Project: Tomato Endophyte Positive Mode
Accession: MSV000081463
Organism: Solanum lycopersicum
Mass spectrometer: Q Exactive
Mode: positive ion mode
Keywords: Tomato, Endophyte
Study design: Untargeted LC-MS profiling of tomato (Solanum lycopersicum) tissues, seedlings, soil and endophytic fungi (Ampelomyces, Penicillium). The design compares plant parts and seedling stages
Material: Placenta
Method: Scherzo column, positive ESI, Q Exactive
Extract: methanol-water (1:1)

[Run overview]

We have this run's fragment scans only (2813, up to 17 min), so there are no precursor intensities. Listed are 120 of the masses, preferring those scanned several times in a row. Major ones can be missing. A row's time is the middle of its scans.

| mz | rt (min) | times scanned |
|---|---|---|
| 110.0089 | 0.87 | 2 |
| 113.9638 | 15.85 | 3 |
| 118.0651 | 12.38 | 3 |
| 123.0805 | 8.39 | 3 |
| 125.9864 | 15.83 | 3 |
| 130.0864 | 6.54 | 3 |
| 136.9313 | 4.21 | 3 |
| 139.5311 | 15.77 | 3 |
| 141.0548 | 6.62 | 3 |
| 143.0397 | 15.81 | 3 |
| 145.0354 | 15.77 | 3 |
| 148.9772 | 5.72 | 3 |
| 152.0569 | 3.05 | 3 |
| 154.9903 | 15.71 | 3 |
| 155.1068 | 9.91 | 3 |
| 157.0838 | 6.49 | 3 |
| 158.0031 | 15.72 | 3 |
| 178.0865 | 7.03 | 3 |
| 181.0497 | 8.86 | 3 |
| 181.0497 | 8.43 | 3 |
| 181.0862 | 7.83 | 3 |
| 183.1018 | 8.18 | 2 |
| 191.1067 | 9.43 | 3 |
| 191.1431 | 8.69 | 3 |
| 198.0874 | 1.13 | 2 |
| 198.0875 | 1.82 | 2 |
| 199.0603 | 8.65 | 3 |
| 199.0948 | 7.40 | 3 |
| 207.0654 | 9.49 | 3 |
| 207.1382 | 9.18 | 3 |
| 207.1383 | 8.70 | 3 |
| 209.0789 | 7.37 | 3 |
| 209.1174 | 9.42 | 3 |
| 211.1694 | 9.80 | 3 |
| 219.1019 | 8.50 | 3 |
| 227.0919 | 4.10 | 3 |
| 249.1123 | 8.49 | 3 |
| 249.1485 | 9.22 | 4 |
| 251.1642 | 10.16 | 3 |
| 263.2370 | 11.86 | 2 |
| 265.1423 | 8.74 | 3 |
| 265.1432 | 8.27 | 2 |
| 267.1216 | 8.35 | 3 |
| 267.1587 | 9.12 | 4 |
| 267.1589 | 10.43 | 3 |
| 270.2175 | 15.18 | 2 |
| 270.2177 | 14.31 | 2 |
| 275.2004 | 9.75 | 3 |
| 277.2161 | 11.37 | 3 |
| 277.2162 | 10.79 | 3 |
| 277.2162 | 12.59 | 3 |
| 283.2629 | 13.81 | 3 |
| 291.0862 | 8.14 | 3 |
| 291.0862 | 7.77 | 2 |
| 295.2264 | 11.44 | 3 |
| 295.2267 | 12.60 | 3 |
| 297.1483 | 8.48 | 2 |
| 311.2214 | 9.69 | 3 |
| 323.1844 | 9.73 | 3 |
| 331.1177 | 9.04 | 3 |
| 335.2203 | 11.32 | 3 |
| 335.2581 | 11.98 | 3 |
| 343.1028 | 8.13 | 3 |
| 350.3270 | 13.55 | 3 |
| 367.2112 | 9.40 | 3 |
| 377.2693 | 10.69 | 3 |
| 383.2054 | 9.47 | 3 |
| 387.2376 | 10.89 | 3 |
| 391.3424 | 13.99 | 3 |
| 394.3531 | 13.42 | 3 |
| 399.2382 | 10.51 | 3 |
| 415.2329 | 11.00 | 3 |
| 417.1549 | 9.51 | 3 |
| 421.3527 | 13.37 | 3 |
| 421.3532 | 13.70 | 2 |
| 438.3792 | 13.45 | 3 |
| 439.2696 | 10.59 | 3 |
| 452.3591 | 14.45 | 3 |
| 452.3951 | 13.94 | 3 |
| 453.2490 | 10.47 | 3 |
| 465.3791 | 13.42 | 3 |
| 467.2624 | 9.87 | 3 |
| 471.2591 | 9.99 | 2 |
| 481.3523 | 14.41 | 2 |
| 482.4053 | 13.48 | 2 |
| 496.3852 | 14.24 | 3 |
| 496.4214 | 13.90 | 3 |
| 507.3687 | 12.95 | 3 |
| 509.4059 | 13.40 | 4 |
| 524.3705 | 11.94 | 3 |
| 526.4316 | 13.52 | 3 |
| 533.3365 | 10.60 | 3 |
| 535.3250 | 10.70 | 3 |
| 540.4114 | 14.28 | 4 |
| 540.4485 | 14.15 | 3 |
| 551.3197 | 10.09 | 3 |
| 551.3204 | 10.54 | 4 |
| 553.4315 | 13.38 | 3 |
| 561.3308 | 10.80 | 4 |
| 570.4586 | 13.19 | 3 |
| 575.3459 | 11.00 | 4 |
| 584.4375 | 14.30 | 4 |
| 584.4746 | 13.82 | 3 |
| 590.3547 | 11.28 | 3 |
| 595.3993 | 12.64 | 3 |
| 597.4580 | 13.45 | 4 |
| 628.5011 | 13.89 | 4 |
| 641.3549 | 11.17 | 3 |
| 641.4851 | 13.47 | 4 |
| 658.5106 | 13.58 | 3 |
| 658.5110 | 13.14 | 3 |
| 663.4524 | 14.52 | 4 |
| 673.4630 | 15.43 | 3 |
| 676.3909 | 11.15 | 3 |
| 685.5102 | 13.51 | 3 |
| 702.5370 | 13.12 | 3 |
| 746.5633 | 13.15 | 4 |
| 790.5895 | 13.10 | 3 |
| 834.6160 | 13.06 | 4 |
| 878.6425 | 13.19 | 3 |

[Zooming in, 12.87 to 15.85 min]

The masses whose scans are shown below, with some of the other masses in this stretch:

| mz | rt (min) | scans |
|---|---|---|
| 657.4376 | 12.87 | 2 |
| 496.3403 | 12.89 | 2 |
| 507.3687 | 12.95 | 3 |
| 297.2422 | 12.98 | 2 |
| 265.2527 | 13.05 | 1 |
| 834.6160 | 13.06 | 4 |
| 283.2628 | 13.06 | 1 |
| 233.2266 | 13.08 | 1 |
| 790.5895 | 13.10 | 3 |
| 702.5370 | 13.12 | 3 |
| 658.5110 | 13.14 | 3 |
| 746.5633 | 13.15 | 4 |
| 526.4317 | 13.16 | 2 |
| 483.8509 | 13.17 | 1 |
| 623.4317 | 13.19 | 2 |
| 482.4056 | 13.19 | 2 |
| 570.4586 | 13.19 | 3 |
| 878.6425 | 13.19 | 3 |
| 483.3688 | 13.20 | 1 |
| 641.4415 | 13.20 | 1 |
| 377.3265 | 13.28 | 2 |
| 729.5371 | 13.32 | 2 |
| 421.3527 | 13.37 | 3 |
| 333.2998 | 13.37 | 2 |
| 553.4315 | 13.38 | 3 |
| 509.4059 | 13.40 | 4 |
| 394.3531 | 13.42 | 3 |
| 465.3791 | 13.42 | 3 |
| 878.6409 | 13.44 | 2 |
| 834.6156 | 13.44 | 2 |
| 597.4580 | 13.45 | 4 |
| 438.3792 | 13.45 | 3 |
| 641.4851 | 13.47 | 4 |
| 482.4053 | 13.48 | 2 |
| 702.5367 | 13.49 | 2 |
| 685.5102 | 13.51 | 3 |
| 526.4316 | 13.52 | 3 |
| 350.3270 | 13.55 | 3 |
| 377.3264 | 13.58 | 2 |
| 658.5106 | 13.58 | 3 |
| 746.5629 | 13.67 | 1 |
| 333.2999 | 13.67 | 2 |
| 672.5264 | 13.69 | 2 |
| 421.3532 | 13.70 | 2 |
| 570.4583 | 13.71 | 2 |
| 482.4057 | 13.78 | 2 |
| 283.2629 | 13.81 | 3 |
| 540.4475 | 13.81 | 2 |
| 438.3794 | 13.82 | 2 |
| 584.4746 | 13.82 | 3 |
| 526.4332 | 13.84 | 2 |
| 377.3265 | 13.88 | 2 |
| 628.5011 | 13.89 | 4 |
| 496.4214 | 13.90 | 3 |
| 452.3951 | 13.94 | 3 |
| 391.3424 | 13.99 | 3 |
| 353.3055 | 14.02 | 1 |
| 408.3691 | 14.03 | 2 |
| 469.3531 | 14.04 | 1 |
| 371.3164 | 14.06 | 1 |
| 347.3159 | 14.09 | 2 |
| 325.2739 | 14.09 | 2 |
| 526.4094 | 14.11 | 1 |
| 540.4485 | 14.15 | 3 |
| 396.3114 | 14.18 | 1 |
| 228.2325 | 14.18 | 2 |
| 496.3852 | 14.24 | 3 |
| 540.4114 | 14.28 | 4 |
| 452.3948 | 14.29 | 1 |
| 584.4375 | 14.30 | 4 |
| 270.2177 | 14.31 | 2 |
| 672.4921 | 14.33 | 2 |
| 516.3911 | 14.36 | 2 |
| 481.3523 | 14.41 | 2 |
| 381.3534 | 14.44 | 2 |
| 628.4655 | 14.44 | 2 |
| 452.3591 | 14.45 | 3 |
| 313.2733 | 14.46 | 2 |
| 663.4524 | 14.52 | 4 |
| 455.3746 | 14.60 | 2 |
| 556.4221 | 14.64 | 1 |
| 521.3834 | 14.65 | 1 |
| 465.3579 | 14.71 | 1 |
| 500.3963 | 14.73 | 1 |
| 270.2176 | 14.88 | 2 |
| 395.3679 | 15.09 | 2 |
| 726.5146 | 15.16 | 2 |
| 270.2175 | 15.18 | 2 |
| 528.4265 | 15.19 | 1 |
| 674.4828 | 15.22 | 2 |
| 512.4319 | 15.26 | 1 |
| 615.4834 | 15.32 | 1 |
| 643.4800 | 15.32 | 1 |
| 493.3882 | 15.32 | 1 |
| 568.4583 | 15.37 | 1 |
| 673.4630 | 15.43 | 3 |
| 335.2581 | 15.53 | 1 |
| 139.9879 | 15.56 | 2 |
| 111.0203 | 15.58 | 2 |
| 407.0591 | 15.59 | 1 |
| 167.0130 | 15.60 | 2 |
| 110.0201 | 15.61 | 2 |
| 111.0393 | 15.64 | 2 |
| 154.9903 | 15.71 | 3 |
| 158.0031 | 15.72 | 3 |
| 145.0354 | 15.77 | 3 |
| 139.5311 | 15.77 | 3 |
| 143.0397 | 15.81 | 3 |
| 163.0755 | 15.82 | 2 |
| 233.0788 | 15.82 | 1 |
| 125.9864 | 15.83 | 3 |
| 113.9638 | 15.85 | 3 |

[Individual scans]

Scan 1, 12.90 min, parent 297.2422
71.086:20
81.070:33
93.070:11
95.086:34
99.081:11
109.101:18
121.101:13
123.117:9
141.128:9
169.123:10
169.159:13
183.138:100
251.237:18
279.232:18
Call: The ion is C18H33O3+. (p = 0.99).
Peak formulas, by exact mass: 71.086 C5H11+ | 81.070 C6H9+ | 93.070 C7H9+ | 95.086 C7H11+ | 99.081 C6H11O+ loss of C12H22O2 | 109.101 C8H13+ loss of C10H20O3 | 121.101 C9H13+ loss of C9H20O3 | 123.117 C9H15+ loss of C9H18O3 | 141.128 C9H17O+ loss of C9H16O2 | 169.123 C10H17O2+ loss of C8H16O | 169.159 C11H21O+ loss of C7H12O2 | 183.138 C11H19O2+ loss of C7H14O | 251.237 C17H31O+ loss of CH2O2 | 279.232 C18H31O2+ loss of H2O

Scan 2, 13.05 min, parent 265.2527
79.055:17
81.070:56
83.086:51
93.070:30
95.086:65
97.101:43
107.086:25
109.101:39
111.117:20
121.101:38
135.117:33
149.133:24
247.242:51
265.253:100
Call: The ion is C18H33O+. (p = 1.00).
Peak formulas, by exact mass: 79.055 C6H7+ loss of C12H26O | 81.070 C6H9+ loss of C12H24O | 83.086 C6H11+ loss of C12H22O | 93.070 C7H9+ loss of C11H24O | 95.086 C7H11+ loss of C11H22O | 97.101 C7H13+ loss of C11H20O | 107.086 C8H11+ loss of C10H22O | 109.101 C8H13+ loss of C10H20O | 111.117 C8H15+ loss of C10H18O | 121.101 C9H13+ loss of C9H20O | 135.117 C10H15+ loss of C8H18O | 149.133 C11H17+ loss of C7H16O | 247.242 C18H31+ loss of H2O | 265.253 C18H33O+ (precursor)

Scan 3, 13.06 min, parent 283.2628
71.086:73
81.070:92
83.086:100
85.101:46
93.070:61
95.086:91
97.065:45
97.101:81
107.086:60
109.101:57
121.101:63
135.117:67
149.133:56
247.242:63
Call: Level 3: C18H34O2 | [M+H]+ | FA 18:1 or isomer. Class: fatty acid.
Peak formulas, by exact mass: 71.086 C5H11+ | 81.070 C6H9+ | 83.086 C6H11+ | 85.101 C6H13+ loss of C12H22O2 | 93.070 C7H9+ | 95.086 C7H11+ loss of C11H24O2 | 97.065 C6H9O+ loss of C12H26O | 97.101 C7H13+ loss of C11H22O2 | 107.086 C8H11+ | 109.101 C8H13+ loss of C10H22O2 | 121.101 C9H13+ | 135.117 C10H15+ | 149.133 C11H17+ | 247.242 C18H31+ loss of 2 H2O

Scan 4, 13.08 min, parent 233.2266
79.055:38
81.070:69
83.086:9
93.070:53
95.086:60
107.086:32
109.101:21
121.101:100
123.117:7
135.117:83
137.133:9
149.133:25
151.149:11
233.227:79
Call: The ion is C17H29+. (p = 1.00).
Peak formulas, by exact mass: 79.055 C6H7+ loss of C11H22 | 81.070 C6H9+ loss of C11H20 | 83.086 C6H11+ loss of C11H18 | 93.070 C7H9+ loss of C10H20 | 95.086 C7H11+ loss of C10H18 | 107.086 C8H11+ loss of C9H18 | 109.101 C8H13+ loss of C9H16 | 121.101 C9H13+ loss of C8H16 | 123.117 C9H15+ loss of C8H14 | 135.117 C10H15+ loss of C7H14 | 137.133 C10H17+ loss of C7H12 | 149.133 C11H17+ loss of C6H12 | 151.149 C11H19+ loss of C6H10 | 233.227 C17H29+ (precursor)

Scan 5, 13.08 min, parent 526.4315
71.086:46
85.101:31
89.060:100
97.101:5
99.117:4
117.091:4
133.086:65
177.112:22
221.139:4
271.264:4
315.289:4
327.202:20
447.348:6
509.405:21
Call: Ion C27H60NO8+, likely [M+NH4]+ of C27H56O8; structure open. (p = 0.94). Likely class: Organooxygen compounds.
Possible structures for C27H56O8 [M+NH4]+ (probability): CCCCCCCCCCCCCOCCOCCOCCOCCOCCOCCOCCO 19% | CCCCCCCCCCCC(C)OCCOCCOCCOCCOCCOCCOCCO (in silico) 10% | not listed 71%
Peak formulas, by exact mass: 71.086 C5H11+ | 85.101 C6H13+ | 97.101 C7H13+ | 99.117 C7H15+ | 117.091 C6H13O2+ | 271.264 C17H35O2+ | 327.202 C14H31O8+ loss of C13H29N | 509.405 C27H57O8+ loss of NH3

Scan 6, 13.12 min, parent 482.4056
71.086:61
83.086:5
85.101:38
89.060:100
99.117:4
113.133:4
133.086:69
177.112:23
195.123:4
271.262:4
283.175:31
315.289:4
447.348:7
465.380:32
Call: Ion C25H56NO7+, likely [M+NH4]+ of C25H52O7; structure open. (p = 0.97). Likely class: Organooxygen compounds.
Peak formulas, by exact mass: 71.086 C5H11+ | 83.086 C6H11+ | 85.101 C6H13+ | 99.117 C7H15+ | 113.133 C8H17+ | 195.123 C8H19O5+ | 283.175 C12H27O7+ loss of C13H29N | 465.380 C25H53O7+ loss of NH3

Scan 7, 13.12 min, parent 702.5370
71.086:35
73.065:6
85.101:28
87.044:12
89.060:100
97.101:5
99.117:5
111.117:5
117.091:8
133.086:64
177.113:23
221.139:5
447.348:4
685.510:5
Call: Ion C35H76NO12+, likely [M+NH4]+ of C35H72O12; structure open. (p = 0.94).
Peak formulas, by exact mass: 71.086 C5H11+ | 73.065 C4H9O+ | 85.101 C6H13+ | 87.044 C4H7O2+ | 89.060 C4H9O2+ | 97.101 C7H13+ | 99.117 C7H15+ | 111.117 C8H15+ | 117.091 C6H13O2+ | 133.086 C6H13O3+ | 177.113 C8H17O4+ | 221.139 C10H21O5+ | 685.510 C35H73O12+ loss of NH3

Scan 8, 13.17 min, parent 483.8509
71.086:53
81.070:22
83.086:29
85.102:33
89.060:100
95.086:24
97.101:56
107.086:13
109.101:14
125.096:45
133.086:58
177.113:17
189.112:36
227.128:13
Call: Fragments with one fitting formula: 133.086 C6H13O3+, 125.096 C8H13O+, 109.101 C8H13+, 107.086 C8H11+, 97.101 C7H13+, 95.086 C7H11+, 89.060 C4H9O2+, 85.102 C6H13+, 83.086 C6H11+, 81.070 C6H9+, 71.086 C5H11+. Often a marker: 133.086 (polyethylene glycol unit), 89.060 (polyethylene glycol unit); isomers are possible. Formula: undetermined. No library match.

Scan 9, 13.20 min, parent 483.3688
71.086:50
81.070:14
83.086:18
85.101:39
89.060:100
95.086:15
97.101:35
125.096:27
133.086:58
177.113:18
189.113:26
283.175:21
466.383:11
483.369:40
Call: Ranked ion formulas (unconfirmed): C28H51O6+ 0.71. If right, neutral C28H50O6, [M+H]+. Under C28H51O6+: fragment formulas: 189.113 C9H17O4+, 125.096 C8H13O+, 97.101 C7H13+, 95.086 C7H11+, 85.101 C6H13+, 83.086 C6H11+, 81.070 C6H9+, 71.086 C5H11+. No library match.

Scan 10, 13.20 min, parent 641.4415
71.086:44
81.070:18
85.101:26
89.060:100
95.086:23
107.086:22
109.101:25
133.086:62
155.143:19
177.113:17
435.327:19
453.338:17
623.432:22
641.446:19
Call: The ion is C39H61O7+. Another ion of the same compound would help confirm this. (p = 0.91).
Peak formulas, by exact mass: 71.086 C5H11+ | 81.070 C6H9+ | 85.101 C6H13+ | 95.086 C7H11+ | 107.086 C8H11+ | 109.101 C8H13+ | 155.143 C10H19O+ | 435.327 C30H43O2+ | 453.338 C30H45O3+ loss of C9H16O4 | 623.432 C39H59O6+ loss of H2O | 641.446 C39H61O7+ (precursor)

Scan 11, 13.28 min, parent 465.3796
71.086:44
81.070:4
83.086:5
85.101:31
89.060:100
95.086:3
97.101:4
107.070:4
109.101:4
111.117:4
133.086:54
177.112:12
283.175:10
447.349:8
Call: Ion C25H53O7+, likely [M+H]+ of C25H52O7; structure open. (p = 0.95). Likely class: Organooxygen compounds.
Peak formulas, by exact mass: 71.086 C5H11+ | 81.070 C6H9+ | 83.086 C6H11+ | 85.101 C6H13+ | 97.101 C7H13+ | 283.175 C12H27O7+ loss of C13H26

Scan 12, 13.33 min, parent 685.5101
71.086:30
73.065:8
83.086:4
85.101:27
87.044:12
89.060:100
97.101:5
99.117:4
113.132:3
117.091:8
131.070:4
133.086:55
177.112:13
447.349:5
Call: Ion C35H73O12+, likely [M+H]+ of C35H72O12; structure open. (p = 0.97). Likely class: Organooxygen compounds.
Peak formulas, by exact mass: 71.086 C5H11+ | 73.065 C4H9O+ | 83.086 C6H11+ | 85.101 C6H13+ | 87.044 C4H7O2+ | 89.060 C4H9O2+ | 97.101 C7H13+ | 117.091 C6H13O2+ | 133.086 C6H13O3+ | 177.112 C8H17O4+

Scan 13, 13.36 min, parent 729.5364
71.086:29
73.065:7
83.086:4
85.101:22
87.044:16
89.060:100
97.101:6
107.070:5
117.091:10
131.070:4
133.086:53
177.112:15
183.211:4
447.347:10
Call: Ion C37H77O13+, likely [M+H]+ of C37H76O13; structure open. (p = 0.96). Likely class: Organooxygen compounds.
Peak formulas, by exact mass: 71.086 C5H11+ | 73.065 C4H9O+ | 83.086 C6H11+ | 85.101 C6H13+ | 87.044 C4H7O2+ | 89.060 C4H9O2+ | 97.101 C7H13+ | 107.070 C4H11O3+ | 117.091 C6H13O2+ | 133.086 C6H13O3+ | 177.112 C8H17O4+ | 183.211 C13H27+

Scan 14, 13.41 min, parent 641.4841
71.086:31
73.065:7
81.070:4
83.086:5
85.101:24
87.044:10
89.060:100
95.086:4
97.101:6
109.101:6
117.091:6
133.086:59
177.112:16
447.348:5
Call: Ion C33H69O11+, likely [M+H]+ of C33H68O11; structure open. (p = 0.96).
Peak formulas, by exact mass: 71.086 C5H11+ | 73.065 C4H9O+ | 81.070 C6H9+ | 83.086 C6H11+ | 85.101 C6H13+ | 87.044 C4H7O2+ | 89.060 C4H9O2+ | 95.086 C7H11+ | 97.101 C7H13+ | 109.101 C8H13+ | 117.091 C6H13O2+ | 133.086 C6H13O3+ | 177.112 C8H17O4+

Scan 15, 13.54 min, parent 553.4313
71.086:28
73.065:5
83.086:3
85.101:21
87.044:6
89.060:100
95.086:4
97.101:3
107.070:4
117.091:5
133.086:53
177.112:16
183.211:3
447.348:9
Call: Ion C29H61O9+, likely [M+H]+ of C29H60O9; structure open. (p = 0.96).
Possible structures for C29H60O9 [M+H]+ (probability): CCCCCCCCCCCCCOCCOCCOCCOCCOCCOCCOCCOCCO 27% | CCCCCCC(C)CCCCCOCCOCCOCCOCCOCCOCCOCCOCCO (in silico) 3% | not listed 70%
Peak formulas, by exact mass: 71.086 C5H11+ | 73.065 C4H9O+ | 85.101 C6H13+ | 87.044 C4H7O2+ | 89.060 C4H9O2+ | 107.070 C4H11O3+ | 117.091 C6H13O2+ | 133.086 C6H13O3+ | 177.112 C8H17O4+

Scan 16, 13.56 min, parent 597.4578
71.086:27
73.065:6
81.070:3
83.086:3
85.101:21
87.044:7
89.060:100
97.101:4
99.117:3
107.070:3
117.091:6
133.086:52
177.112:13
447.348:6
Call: Ion C31H65O10+, likely [M+H]+ of C31H64O10; structure open. (p = 0.97). Likely class: Organooxygen compounds.
Possible structures for C31H64O10 [M+H]+ (probability): CCCCCCCCCCCCCOCCOCCOCCOCCOCCOCCOCCOCCOCCO 29% | CC(C)CCCCCCCCCCOCCOCCOCCOCCOCCOCCOCCOCCOCCO 6% | CCCCCCCCCCC(C)COCCOCCOCCOCCOCCOCCOCCOCCOCCO 3% | not listed 62%
Peak formulas, by exact mass: 71.086 C5H11+ | 73.065 C4H9O+ | 85.101 C6H13+ | 87.044 C4H7O2+ | 89.060 C4H9O2+ | 117.091 C6H13O2+ | 133.086 C6H13O3+ | 177.112 C8H17O4+

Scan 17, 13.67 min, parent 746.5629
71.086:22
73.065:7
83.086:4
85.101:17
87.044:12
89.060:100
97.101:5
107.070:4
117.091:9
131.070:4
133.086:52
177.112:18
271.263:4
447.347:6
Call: Ion C37H80NO13+, likely [M+NH4]+ of C37H76O13; structure open. (p = 0.94). Likely class: Organooxygen compounds.
Peak formulas, by exact mass: 71.086 C5H11+ | 73.065 C4H9O+ | 85.101 C6H13+ | 87.044 C4H7O2+ | 89.060 C4H9O2+ | 97.101 C7H13+ | 117.091 C6H13O2+ | 133.086 C6H13O3+ | 177.112 C8H17O4+ | 271.263 C17H35O2+

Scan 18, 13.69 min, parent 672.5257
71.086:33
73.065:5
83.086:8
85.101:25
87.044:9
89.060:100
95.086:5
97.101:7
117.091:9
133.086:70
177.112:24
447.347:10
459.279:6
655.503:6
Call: Ion C34H74NO11+, likely [M+NH4]+ of C34H70O11; structure open. (p = 0.98). Likely class: Organooxygen compounds.
Possible structures for C34H70O11 [M+NH4]+ (probability): CCCCCCCCCCCCCCOCCOCCOCCOCCOCCOCCOCCOCCOCCOCCO 50% | not listed 50%
Peak formulas, by exact mass: 71.086 C5H11+ | 73.065 C4H9O+ | 83.086 C6H11+ | 85.101 C6H13+ | 87.044 C4H7O2+ | 89.060 C4H9O2+ | 95.086 C7H11+ | 97.101 C7H13+ | 117.091 C6H13O2+ | 133.086 C6H13O3+ | 177.112 C8H17O4+ | 459.279 C20H43O11+ | 655.503 C34H71O11+ loss of NH3

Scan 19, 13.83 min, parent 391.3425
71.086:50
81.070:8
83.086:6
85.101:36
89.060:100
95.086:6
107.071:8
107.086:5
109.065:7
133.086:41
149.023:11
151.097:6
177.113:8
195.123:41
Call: [M+H]+ of C22H46O5; a weak lead is 2-[2-[2-(2-tetradecoxyethoxy)ethoxy]ethoxy]ethanol, CCCCCCCCCCCCCCOCCOCCOCCOCCO or something close to it. (p = 0.62). Likely class: Organooxygen compounds.
Peak formulas, by exact mass: 71.086 C5H11+ | 81.070 C6H9+ | 83.086 C6H11+ | 85.101 C6H13+ | 95.086 C7H11+ | 107.071 C4H11O3+ | 107.086 C8H11+ | 109.065 C7H9O+ | 151.097 C6H15O4+ | 195.123 C8H19O5+ loss of C14H28

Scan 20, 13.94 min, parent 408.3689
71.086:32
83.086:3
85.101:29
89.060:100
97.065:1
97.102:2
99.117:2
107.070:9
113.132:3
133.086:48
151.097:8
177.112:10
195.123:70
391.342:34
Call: Appears at about the same time as scan 19, and together they fit one molecule, C22H46O5, as [M+H]+ there and [M+NH4]+ here. [M+NH4]+ of C22H46O5; a weak lead is 2-[2-[2-(2-tetradecoxyethoxy)ethoxy]ethoxy]ethanol, CCCCCCCCCCCCCCOCCOCCOCCOCCO or something close to it. (p = 0.69). Likely class: Organooxygen compounds.
Peak formulas, by exact mass: 71.086 C5H11+ | 85.101 C6H13+ | 107.070 C4H11O3+ | 151.097 C6H15O4+ | 195.123 C8H19O5+ | 391.342 C22H47O5+ loss of NH3

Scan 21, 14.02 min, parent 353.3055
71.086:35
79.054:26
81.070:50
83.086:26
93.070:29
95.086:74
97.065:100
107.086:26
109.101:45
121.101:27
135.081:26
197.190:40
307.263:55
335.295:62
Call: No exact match. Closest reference: 8-hydroxy-8-(3-octyloxiran-2-yl)octanoic acid, CCCCCCCCC1OC1C(O)CCCCCCC(=O)O ([M+H-H2O]+ 297.2424), shifted by +56.0626 (+C4H8). Ion formula C22H41O3+. The formula is firmer than the structure.
Peak formulas, by exact mass: 71.086 C5H11+ | 79.054 C6H7+ | 81.070 C6H9+ | 83.086 C6H11+ | 93.070 C7H9+ | 95.086 C7H11+ | 97.065 C6H9O+ | 107.086 C8H11+ | 109.101 C8H13+ | 121.101 C9H13+ | 197.190 C13H25O+ loss of C9H16O2 | 335.295 C22H39O2+ loss of H2O

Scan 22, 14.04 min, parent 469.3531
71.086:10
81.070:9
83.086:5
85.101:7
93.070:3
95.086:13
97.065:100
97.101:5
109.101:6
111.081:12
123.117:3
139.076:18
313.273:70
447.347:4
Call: C27H49O6+ fits the precursor's mass; [M+H]+ of C27H48O6. Structure not assigned.
Peak formulas, by exact mass: 71.086 C5H11+ | 81.070 C6H9+ | 83.086 C6H11+ | 85.101 C6H13+ | 95.086 C7H11+ | 97.065 C6H9O+ | 97.101 C7H13+ | 109.101 C8H13+ | 111.081 C7H11O+ | 139.076 C8H11O2+ | 313.273 C19H37O3+ loss of C8H12O3

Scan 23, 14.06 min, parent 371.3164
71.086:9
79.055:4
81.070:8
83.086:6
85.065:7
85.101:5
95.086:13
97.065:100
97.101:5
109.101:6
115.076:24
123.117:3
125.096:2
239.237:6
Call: Ion formula probably C22H43O4+. Another ion of the same compound would help confirm this. (p = 0.80).
Peak formulas, by exact mass: 71.086 C5H11+ | 79.055 C6H7+ | 81.070 C6H9+ | 83.086 C6H11+ | 85.065 C5H9O+ | 85.101 C6H13+ | 95.086 C7H11+ | 97.065 C6H9O+ | 97.101 C7H13+ | 109.101 C8H13+ | 115.076 C6H11O2+ | 239.237 C16H31O+ loss of C6H12O3

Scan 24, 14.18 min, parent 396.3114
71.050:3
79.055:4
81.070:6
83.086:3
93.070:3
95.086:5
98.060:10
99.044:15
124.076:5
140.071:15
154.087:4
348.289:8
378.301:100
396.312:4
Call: The ion is C23H42NO4+. (p = 0.97).
Peak formulas, by exact mass: 79.055 C6H7+ | 81.070 C6H9+ | 95.086 C7H11+ | 98.060 C5H8NO+ | 99.044 C5H7O2+ | 124.076 C7H10NO+ | 140.071 C7H10NO2+ | 348.289 C22H38NO2+ loss of CH4O2 | 378.301 C23H40NO3+ loss of H2O | 396.312 C23H42NO4+ (precursor)

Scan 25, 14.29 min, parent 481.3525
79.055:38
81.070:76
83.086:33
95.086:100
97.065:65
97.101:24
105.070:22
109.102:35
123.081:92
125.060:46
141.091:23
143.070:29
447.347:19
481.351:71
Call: Ion formula probably C28H49O6+. Possibly formed in the source. (p = 0.55).
Peak formulas, by exact mass: 79.055 C6H7+ | 81.070 C6H9+ | 83.086 C6H11+ | 95.086 C7H11+ | 97.065 C6H9O+ | 97.101 C7H13+ | 105.070 C8H9+ | 109.102 C8H13+ | 123.081 C8H11O+ | 125.060 C7H9O2+ | 141.091 C8H13O2+ | 143.070 C7H11O3+ | 481.351 C28H49O6+ (precursor)

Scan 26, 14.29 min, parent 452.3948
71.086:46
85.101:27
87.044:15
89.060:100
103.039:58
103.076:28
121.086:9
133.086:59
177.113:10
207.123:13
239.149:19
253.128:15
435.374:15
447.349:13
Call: Ion C24H54NO6+, likely [M+NH4]+ of C24H50O6; structure open. (p = 0.92).
Possible structures for C24H50O6 [M+NH4]+ (probability): CCCCCCCCCCCCCCOCCOCCOCCOCCOCCO 49% | not listed 51%
Peak formulas, by exact mass: 71.086 C5H11+ | 85.101 C6H13+ | 87.044 C4H7O2+ | 103.039 C4H7O3+ | 103.076 C5H11O2+ | 121.086 C5H13O3+ | 207.123 C9H19O5+ | 239.149 C10H23O6+

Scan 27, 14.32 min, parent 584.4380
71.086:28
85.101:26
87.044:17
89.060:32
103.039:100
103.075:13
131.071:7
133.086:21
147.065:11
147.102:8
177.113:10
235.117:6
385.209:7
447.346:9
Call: Ion C29H62NO10+, likely [M+NH4]+ of C29H58O10; structure open. (p = 0.97). Likely class: Carboxylic acids and derivatives.
Possible structures for C29H58O10 [M+NH4]+ (probability): CCCCCCCCCCCCCOCCOCCOCCOCCOCCOCCOCCOCC(=O)O 50% | not listed 50%
Peak formulas, by exact mass: 71.086 C5H11+ | 85.101 C6H13+ | 87.044 C4H7O2+ | 89.060 C4H9O2+ | 103.039 C4H7O3+ | 103.075 C5H11O2+ | 131.071 C6H11O3+ | 133.086 C6H13O3+ | 147.065 C6H11O4+ | 147.102 C7H15O3+ | 177.113 C8H17O4+ | 235.117 C10H19O6+ | 385.209 C16H33O10+ loss of C13H29N

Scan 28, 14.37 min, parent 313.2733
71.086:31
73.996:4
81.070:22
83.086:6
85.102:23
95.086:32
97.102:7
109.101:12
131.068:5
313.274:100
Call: The ion is C19H37O3+. (p = 1.00). Likely class: Glycerolipids.
Peak formulas, by exact mass: 71.086 C5H11+ | 81.070 C6H9+ | 83.086 C6H11+ | 85.102 C6H13+ | 95.086 C7H11+ | 97.102 C7H13+ | 109.101 C8H13+ | 313.274 C19H37O3+ (precursor)

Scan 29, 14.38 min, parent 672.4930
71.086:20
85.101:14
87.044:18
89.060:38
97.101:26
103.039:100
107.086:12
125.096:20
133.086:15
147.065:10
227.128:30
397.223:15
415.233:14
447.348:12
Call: Ion C33H70NO12+, likely [M+NH4]+ of C33H66O12; structure open. (p = 0.94).
Possible structures for C33H66O12 [M+NH4]+ (probability): CCCCCCCCCCCCCOCCOCCOCCOCCOCCOCCOCCOCCOCCOCC(=O)O 45% | not listed 55%
Peak formulas, by exact mass: 71.086 C5H11+ | 85.101 C6H13+ | 87.044 C4H7O2+ | 89.060 C4H9O2+ | 97.101 C7H13+ | 103.039 C4H7O3+ | 107.086 C8H11+ | 125.096 C8H13O+ | 133.086 C6H13O3+ | 147.065 C6H11O4+ | 227.128 C12H19O4+

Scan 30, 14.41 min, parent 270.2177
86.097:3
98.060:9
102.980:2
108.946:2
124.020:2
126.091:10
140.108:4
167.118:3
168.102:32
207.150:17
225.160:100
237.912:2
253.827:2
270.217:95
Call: Ion C14H28N3O2+, likely [M+H]+ of C14H27N3O2; structure open. (p = 0.90).
Peak formulas, by exact mass: 98.060 C5H8NO+ loss of C9H20N2O | 126.091 C7H12NO+ loss of C7H16N2O | 140.108 C8H14NO+ loss of C6H14N2O | 168.102 C9H14NO2+ loss of C5H14N2 | 207.150 C12H19N2O+ | 225.160 C12H21N2O2+ loss of C2H7N | 270.217 C14H28N3O2+ (precursor)

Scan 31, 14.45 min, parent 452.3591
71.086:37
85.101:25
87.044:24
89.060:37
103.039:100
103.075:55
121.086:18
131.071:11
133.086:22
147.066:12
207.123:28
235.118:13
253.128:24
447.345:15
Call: Ion C23H50NO7+, likely [M+NH4]+ of C23H46O7; structure open. (p = 0.96). Likely class: Carboxylic acids and derivatives.
Peak formulas, by exact mass: 71.086 C5H11+ | 85.101 C6H13+ | 87.044 C4H7O2+ | 89.060 C4H9O2+ | 103.039 C4H7O3+ | 103.075 C5H11O2+ | 121.086 C5H13O3+ | 131.071 C6H11O3+ | 133.086 C6H13O3+ | 147.066 C6H11O4+ | 207.123 C9H19O5+ | 235.118 C10H19O6+ | 253.128 C10H21O7+ loss of C13H29N

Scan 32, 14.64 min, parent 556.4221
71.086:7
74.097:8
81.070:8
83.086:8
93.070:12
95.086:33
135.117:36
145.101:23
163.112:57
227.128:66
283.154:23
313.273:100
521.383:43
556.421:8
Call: Ion C31H58NO7+, likely [M+NH4]+ of C31H54O7; structure open. (p = 0.98). Likely class: Glycerolipids.
Peak formulas, by exact mass: 71.086 C5H11+ | 81.070 C6H9+ | 83.086 C6H11+ | 93.070 C7H9+ | 95.086 C7H11+ | 135.117 C10H15+ | 145.101 C11H13+ | 163.112 C11H15O+ | 227.128 C12H19O4+ | 283.154 C15H23O5+ | 313.273 C19H37O3+ | 521.383 C31H53O6+ loss of H2O + NH3 | 556.421 C31H58NO7+ (precursor)

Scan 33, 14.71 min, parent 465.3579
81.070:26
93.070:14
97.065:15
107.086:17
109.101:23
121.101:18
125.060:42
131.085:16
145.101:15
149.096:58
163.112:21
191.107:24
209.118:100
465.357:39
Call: Formula only (level 4): ion C28H49O5+; adduct uncertain.
Peak formulas, by exact mass: 81.070 C6H9+ | 93.070 C7H9+ | 97.065 C6H9O+ | 107.086 C8H11+ | 109.101 C8H13+ | 121.101 C9H13+ | 125.060 C7H9O2+ | 131.085 C10H11+ | 145.101 C11H13+ | 149.096 C10H13O+ | 163.112 C11H15O+ | 191.107 C12H15O2+ | 209.118 C12H17O3+ | 465.357 C28H49O5+ (precursor)

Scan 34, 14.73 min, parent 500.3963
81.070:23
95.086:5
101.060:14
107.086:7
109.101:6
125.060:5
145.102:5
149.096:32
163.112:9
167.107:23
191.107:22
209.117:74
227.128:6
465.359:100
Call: Ion C28H54NO6+, likely [M+NH4]+ of C28H50O6; structure open. (p = 0.98).
Peak formulas, by exact mass: 81.070 C6H9+ | 95.086 C7H11+ | 101.060 C5H9O2+ | 107.086 C8H11+ | 109.101 C8H13+ | 125.060 C7H9O2+ | 145.102 C11H13+ | 149.096 C10H13O+ | 163.112 C11H15O+ | 167.107 C10H15O2+ | 191.107 C12H15O2+ | 209.117 C12H17O3+ | 227.128 C12H19O4+ | 465.359 C28H49O5+ loss of H2O + NH3

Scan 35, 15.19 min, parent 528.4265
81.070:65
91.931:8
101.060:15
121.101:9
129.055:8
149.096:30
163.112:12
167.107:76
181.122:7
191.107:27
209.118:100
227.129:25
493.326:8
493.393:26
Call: Ion C30H58NO6+, likely [M+NH4]+ of C30H54O6; structure open. (p = 0.93).
Peak formulas, by exact mass: 81.070 C6H9+ | 101.060 C5H9O2+ | 121.101 C9H13+ | 129.055 C6H9O3+ | 149.096 C10H13O+ | 163.112 C11H15O+ | 167.107 C10H15O2+ | 181.122 C11H17O2+ | 191.107 C12H15O2+ | 209.118 C12H17O3+ | 227.129 C12H19O4+

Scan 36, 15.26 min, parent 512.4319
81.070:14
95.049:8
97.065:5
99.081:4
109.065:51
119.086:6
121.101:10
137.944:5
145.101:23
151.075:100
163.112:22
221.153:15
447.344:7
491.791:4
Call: Level 4: C30H58NO5+.
Peak formulas, by exact mass: 81.070 C6H9+ | 95.049 C6H7O+ | 97.065 C6H9O+ | 99.081 C6H11O+ | 109.065 C7H9O+ | 119.086 C9H11+ | 121.101 C9H13+ | 145.101 C11H13+ | 151.075 C9H11O2+ | 163.112 C11H15O+ | 221.153 C14H21O2+

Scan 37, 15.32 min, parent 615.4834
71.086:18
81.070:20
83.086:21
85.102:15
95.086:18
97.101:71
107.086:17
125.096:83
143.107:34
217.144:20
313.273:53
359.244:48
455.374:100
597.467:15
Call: Ion formula probably C35H67O8+.
Peak formulas, by exact mass: 71.086 C5H11+ | 81.070 C6H9+ | 83.086 C6H11+ | 85.102 C6H13+ | 95.086 C7H11+ | 97.101 C7H13+ | 107.086 C8H11+ | 125.096 C8H13O+ | 143.107 C8H15O2+ | 217.144 C11H21O4+ | 359.244 C19H35O6+ | 455.374 C27H51O5+ loss of C8H16O3

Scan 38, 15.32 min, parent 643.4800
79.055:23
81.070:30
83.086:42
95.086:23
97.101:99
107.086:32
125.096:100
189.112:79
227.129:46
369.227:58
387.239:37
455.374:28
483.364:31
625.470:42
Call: Ion C36H67O9+, likely [M+H]+ of C36H66O9; structure open. (p = 0.98).
Peak formulas, by exact mass: 79.055 C6H7+ | 81.070 C6H9+ | 83.086 C6H11+ | 95.086 C7H11+ | 97.101 C7H13+ | 107.086 C8H11+ | 125.096 C8H13O+ | 189.112 C9H17O4+ | 227.129 C12H19O4+ | 369.227 C20H33O6+ | 387.239 C20H35O7+ | 455.374 C27H51O5+ loss of C9H16O4 | 625.470 C36H65O8+ loss of H2O

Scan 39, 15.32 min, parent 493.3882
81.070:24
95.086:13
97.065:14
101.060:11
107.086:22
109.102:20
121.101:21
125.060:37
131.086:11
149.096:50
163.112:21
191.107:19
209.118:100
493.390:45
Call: Precursor ion composition C30H53O5+; no structure assigned.
Peak formulas, by exact mass: 81.070 C6H9+ | 95.086 C7H11+ | 97.065 C6H9O+ | 101.060 C5H9O2+ | 107.086 C8H11+ | 109.102 C8H13+ | 121.101 C9H13+ | 125.060 C7H9O2+ | 131.086 C10H11+ | 149.096 C10H13O+ | 163.112 C11H15O+ | 191.107 C12H15O2+ | 209.118 C12H17O3+ | 493.390 C30H53O5+ (precursor)

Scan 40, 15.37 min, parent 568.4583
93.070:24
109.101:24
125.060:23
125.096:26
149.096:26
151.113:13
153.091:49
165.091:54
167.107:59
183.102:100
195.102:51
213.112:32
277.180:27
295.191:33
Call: Ion C33H62NO6+, likely [M+NH4]+ of C33H58O6; structure open. (p = 0.96).
Peak formulas, by exact mass: 93.070 C7H9+ | 109.101 C8H13+ | 125.060 C7H9O2+ | 125.096 C8H13O+ | 149.096 C10H13O+ | 151.113 C10H15O+ | 153.091 C9H13O2+ | 165.091 C10H13O2+ | 167.107 C10H15O2+ | 183.102 C10H15O3+ | 195.102 C11H15O3+ | 213.112 C11H17O4+ | 277.180 C17H25O3+ | 295.191 C17H27O4+

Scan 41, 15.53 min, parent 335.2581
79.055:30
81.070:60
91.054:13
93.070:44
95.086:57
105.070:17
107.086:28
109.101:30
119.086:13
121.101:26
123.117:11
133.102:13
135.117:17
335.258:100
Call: The ion is C21H35O3+. (p = 1.00).
Peak formulas, by exact mass: 79.055 C6H7+ | 81.070 C6H9+ | 91.054 C7H7+ | 93.070 C7H9+ | 95.086 C7H11+ | 105.070 C8H9+ | 107.086 C8H11+ | 109.101 C8H13+ | 119.086 C9H11+ | 121.101 C9H13+ | 123.117 C9H15+ | 133.102 C10H13+ | 135.117 C10H15+ | 335.258 C21H35O3+ (precursor)

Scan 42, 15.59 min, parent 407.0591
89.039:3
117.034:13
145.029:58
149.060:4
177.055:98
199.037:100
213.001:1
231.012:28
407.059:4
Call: Ion C16H16NaO11+, likely [M+Na]+ of C16H16O11; structure open. (p = 0.99).
Possible structures for C16H16O11 [M+Na]+ (probability): 2-Feruloylhydroxycitric acid, COc1cc(C=CC(=O)OC(C(=O)O)C(O)(CC(=O)O)C(=O)O)ccc1O 45% | not listed 55%
Peak formulas, by exact mass: 117.034 C8H5O+ | 145.029 C9H5O2+ | 149.060 C9H9O2+ | 177.055 C10H9O3+ | 199.037 C10H8NaO3+ | 231.012 C6H8NaO8+ loss of C10H8O3 | 407.059 C16H16NaO11+ (precursor)

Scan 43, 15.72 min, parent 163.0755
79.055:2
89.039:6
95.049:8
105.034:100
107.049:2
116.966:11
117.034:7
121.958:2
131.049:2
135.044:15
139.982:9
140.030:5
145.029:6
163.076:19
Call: Ion C10H11O2+, likely [M+H]+ of C10H10O2; structure open. (p = 0.96).
Possible structures for C10H10O2 [M+H]+ (probability): Allyl benzoate, C=CCOC(=O)c1ccccc1 36% | Benzoylacetone, CC(=O)CC(=O)c1ccccc1 21% | cyclopropyl benzoate, O=C(OC1CC1)c1ccccc1 13% | not listed 30%
Peak formulas, by exact mass: 89.039 C7H5+ loss of C3H6O2 | 95.049 C6H7O+ loss of C4H4O | 105.034 C7H5O+ loss of C3H6O | 117.034 C8H5O+ loss of C2H6O | 135.044 C8H7O2+ loss of C2H4 | 163.076 C10H11O2+ (precursor)

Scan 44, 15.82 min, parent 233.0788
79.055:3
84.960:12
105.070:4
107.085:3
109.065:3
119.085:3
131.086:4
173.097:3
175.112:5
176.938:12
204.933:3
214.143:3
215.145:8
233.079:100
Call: Fragments with one fitting formula: 131.086 C10H11+, 119.085 C9H11+, 109.065 C7H9O+, 107.085 C8H11+, 105.070 C8H9+, 79.055 C6H7+. Formula: undetermined. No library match.

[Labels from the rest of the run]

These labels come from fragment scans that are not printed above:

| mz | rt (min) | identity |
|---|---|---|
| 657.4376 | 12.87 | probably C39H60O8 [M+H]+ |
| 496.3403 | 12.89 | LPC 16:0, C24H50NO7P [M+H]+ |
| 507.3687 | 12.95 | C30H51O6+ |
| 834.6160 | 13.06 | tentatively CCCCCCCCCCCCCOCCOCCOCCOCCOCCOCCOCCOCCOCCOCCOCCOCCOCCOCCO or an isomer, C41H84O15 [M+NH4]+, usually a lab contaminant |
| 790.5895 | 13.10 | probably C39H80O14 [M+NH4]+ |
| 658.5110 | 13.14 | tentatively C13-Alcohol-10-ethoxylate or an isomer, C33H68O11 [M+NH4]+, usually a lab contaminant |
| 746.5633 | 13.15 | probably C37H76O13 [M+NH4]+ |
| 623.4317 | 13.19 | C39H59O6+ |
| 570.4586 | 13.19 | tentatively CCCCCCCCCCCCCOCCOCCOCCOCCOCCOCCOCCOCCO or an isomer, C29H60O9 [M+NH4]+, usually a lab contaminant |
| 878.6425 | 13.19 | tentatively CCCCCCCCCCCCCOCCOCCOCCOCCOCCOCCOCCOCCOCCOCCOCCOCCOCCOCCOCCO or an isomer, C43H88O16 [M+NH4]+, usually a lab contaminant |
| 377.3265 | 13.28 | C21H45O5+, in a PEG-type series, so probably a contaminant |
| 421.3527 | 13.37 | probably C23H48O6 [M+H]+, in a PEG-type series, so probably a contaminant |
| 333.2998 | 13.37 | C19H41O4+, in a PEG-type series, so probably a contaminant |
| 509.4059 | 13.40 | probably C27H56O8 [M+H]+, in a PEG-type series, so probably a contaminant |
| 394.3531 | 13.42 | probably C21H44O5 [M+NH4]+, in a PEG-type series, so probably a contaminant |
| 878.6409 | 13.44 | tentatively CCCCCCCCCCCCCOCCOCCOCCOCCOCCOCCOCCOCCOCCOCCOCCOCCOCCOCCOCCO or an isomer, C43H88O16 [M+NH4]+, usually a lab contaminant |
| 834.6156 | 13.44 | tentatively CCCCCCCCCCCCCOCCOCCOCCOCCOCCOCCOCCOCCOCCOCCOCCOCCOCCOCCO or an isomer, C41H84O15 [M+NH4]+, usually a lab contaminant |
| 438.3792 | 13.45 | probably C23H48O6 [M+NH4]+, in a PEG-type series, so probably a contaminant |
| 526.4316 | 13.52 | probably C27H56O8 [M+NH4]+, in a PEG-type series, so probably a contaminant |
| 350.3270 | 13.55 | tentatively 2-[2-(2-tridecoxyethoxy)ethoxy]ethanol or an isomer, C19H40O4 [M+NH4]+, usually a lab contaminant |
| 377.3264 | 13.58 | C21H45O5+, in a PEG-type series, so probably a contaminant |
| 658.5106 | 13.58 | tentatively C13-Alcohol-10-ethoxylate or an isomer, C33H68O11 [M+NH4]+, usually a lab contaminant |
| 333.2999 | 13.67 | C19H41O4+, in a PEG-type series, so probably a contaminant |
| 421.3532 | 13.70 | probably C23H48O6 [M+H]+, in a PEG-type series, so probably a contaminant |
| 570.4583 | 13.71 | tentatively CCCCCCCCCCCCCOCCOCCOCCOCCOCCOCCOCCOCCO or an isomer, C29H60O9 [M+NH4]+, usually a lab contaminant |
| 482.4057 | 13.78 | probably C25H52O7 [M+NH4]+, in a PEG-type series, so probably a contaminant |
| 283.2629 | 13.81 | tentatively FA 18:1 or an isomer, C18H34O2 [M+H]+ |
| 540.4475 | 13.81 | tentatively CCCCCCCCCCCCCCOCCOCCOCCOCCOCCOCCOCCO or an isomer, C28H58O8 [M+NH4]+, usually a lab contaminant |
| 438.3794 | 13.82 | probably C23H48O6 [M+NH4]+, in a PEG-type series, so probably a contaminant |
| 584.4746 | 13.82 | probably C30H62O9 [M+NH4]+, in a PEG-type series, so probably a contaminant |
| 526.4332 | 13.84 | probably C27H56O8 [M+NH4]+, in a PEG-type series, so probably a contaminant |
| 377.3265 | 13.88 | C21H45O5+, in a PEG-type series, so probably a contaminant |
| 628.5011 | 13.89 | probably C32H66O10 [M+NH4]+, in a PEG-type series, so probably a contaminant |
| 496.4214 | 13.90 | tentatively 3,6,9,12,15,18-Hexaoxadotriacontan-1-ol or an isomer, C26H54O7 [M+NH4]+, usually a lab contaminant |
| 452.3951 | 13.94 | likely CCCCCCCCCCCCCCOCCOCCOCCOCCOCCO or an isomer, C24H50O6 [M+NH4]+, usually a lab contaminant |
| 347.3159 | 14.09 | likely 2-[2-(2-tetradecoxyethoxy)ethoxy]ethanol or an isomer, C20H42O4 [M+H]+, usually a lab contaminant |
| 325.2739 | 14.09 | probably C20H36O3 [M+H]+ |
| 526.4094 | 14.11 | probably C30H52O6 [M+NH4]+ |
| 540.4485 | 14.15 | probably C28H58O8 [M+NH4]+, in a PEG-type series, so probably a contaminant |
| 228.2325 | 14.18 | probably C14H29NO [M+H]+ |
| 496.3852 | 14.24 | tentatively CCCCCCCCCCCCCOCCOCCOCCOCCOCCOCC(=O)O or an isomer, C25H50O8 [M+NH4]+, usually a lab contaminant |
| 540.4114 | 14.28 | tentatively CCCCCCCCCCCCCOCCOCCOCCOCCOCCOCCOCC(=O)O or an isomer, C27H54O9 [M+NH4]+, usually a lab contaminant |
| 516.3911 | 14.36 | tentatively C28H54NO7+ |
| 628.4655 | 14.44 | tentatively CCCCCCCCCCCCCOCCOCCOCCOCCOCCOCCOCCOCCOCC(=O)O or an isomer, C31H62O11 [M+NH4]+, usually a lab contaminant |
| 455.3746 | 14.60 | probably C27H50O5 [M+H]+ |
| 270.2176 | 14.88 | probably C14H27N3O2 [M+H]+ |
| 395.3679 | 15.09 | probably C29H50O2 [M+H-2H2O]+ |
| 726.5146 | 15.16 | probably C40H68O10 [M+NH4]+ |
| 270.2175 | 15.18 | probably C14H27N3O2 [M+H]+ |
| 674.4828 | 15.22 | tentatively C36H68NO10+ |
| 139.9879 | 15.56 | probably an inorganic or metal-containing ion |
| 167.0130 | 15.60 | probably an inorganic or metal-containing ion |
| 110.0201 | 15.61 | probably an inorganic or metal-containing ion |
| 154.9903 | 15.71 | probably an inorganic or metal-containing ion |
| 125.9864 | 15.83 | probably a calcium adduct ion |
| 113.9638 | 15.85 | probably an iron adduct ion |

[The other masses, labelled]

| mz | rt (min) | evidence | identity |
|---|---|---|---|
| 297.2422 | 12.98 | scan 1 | C18H33O3+ |
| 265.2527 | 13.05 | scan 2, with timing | probably [M+H-H2O]+ of the molecule that gives 283.2628 (tentatively FA 18:1 or an isomer) |
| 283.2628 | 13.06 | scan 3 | tentatively FA 18:1 or an isomer, C18H34O2 [M+H]+ |
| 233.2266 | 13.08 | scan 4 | C17H29+ |
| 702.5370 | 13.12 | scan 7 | probably C35H72O12 [M+NH4]+ |
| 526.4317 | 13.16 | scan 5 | probably C27H56O8 [M+NH4]+, in a PEG-type series, so probably a contaminant |
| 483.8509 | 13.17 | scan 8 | no label |
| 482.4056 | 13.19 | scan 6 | probably C25H52O7 [M+NH4]+, in a PEG-type series, so probably a contaminant |
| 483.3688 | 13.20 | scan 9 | no label |
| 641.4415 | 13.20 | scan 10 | probably C39H61O7+ |
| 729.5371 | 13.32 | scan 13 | probably C37H76O13 [M+H]+, in a PEG-type series, so probably a contaminant |
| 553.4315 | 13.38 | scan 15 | probably C29H60O9 [M+H]+, in a PEG-type series, so probably a contaminant |
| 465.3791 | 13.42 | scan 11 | probably C25H52O7 [M+H]+, in a PEG-type series, so probably a contaminant |
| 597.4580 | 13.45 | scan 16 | probably C31H64O10 [M+H]+, in a PEG-type series, so probably a contaminant |
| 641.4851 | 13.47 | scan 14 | probably C33H68O11 [M+H]+, in a PEG-type series, so probably a contaminant |
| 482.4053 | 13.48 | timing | probably [M+NH4]+ of the molecule that gives 465.3791 (C25H52O7), in a PEG-type series, so probably a contaminant |
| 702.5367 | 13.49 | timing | probably [M+NH4]+ of the molecule that gives 685.5102 (C35H72O12), in a PEG-type series, so probably a contaminant |
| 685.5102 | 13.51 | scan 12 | probably C35H72O12 [M+H]+, in a PEG-type series, so probably a contaminant |
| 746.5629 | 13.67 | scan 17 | probably C37H76O13 [M+NH4]+ |
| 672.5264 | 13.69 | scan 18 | probably C34H70O11 [M+NH4]+, in a PEG-type series, so probably a contaminant |
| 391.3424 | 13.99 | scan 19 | tentatively 2-[2-[2-(2-tetradecoxyethoxy)ethoxy]ethoxy]ethanol or an isomer, C22H46O5 [M+H]+, usually a lab contaminant |
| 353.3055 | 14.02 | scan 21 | C22H41O3+ |
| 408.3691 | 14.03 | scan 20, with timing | probably [M+NH4]+ of the molecule that gives 391.3424 (C22H46O5), usually a lab contaminant |
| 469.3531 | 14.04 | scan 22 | probably C27H48O6 [M+H]+ |
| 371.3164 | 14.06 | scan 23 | tentatively C22H43O4+ |
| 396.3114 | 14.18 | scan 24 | C23H42NO4+ |
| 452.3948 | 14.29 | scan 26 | probably C24H50O6 [M+NH4]+, in a PEG-type series, so probably a contaminant |
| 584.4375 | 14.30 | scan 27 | probably C29H58O10 [M+NH4]+, in a PEG-type series, so probably a contaminant |
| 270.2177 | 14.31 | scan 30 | probably C14H27N3O2 [M+H]+ |
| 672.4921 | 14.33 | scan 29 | probably C33H66O12 [M+NH4]+, in a PEG-type series, so probably a contaminant |
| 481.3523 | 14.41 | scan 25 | tentatively C28H49O6+ |
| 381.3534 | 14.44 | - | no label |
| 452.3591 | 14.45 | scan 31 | probably C23H46O7 [M+NH4]+, in a PEG-type series, so probably a contaminant |
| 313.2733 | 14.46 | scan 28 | C19H37O3+ |
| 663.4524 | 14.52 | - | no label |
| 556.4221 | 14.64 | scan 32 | probably C31H54O7 [M+NH4]+ |
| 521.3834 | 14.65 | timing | probably [M+H-H2O]+ of the molecule that gives 556.4221 (C31H54O7) |
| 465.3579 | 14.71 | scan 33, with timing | probably [M+H-H2O]+ of the molecule that gives 500.3963 (C28H50O6) |
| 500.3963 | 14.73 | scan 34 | probably C28H50O6 [M+NH4]+ |
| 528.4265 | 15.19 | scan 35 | probably C30H54O6 [M+NH4]+ |
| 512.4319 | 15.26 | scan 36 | C30H58NO5+ |
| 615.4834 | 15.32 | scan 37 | tentatively C35H67O8+ |
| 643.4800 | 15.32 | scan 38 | probably C36H66O9 [M+H]+ |
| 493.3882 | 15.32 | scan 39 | C30H53O5+ |
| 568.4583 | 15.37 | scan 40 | probably C33H58O6 [M+NH4]+ |
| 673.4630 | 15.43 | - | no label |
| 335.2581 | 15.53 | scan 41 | C21H35O3+ |
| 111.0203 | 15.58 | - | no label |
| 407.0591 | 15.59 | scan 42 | probably C16H16O11 [M+Na]+ |
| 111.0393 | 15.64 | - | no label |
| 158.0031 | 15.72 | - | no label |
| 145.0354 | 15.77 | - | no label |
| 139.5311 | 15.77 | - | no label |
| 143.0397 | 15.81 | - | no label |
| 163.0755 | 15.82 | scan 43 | probably C10H10O2 [M+H]+ |
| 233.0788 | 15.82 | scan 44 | no label |

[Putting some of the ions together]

- At 13.06 min, 2 masses probably come from one molecule, tentatively FA 18:1 or an isomer (C18H34O2): 283.2628 [M+H]+ and 265.2527 [M+H-H2O]+.
- At 13.42 min, 2 masses probably come from one molecule, C25H52O7, in a PEG-type series, so probably a contaminant: 465.3791 [M+H]+ and 482.4053 [M+NH4]+.
- At 13.51 min, 2 masses probably come from one molecule, C35H72O12, in a PEG-type series, so probably a contaminant: 685.5102 [M+H]+ and 702.5367 [M+NH4]+.
- At 13.99 min, 2 masses probably come from one molecule, tentatively 2-[2-[2-(2-tetradecoxyethoxy)ethoxy]ethoxy]ethanol or an isomer (C22H46O5), usually a lab contaminant: 391.3424 [M+H]+ and 408.3691 [M+NH4]+.
- At 14.64 min, 2 masses probably come from one molecule, C31H54O7: 556.4221 [M+NH4]+ and 521.3834 [M+H-H2O]+.
- At 14.73 min, 2 masses probably come from one molecule, C28H50O6: 500.3963 [M+NH4]+ and 465.3579 [M+H-H2O]+.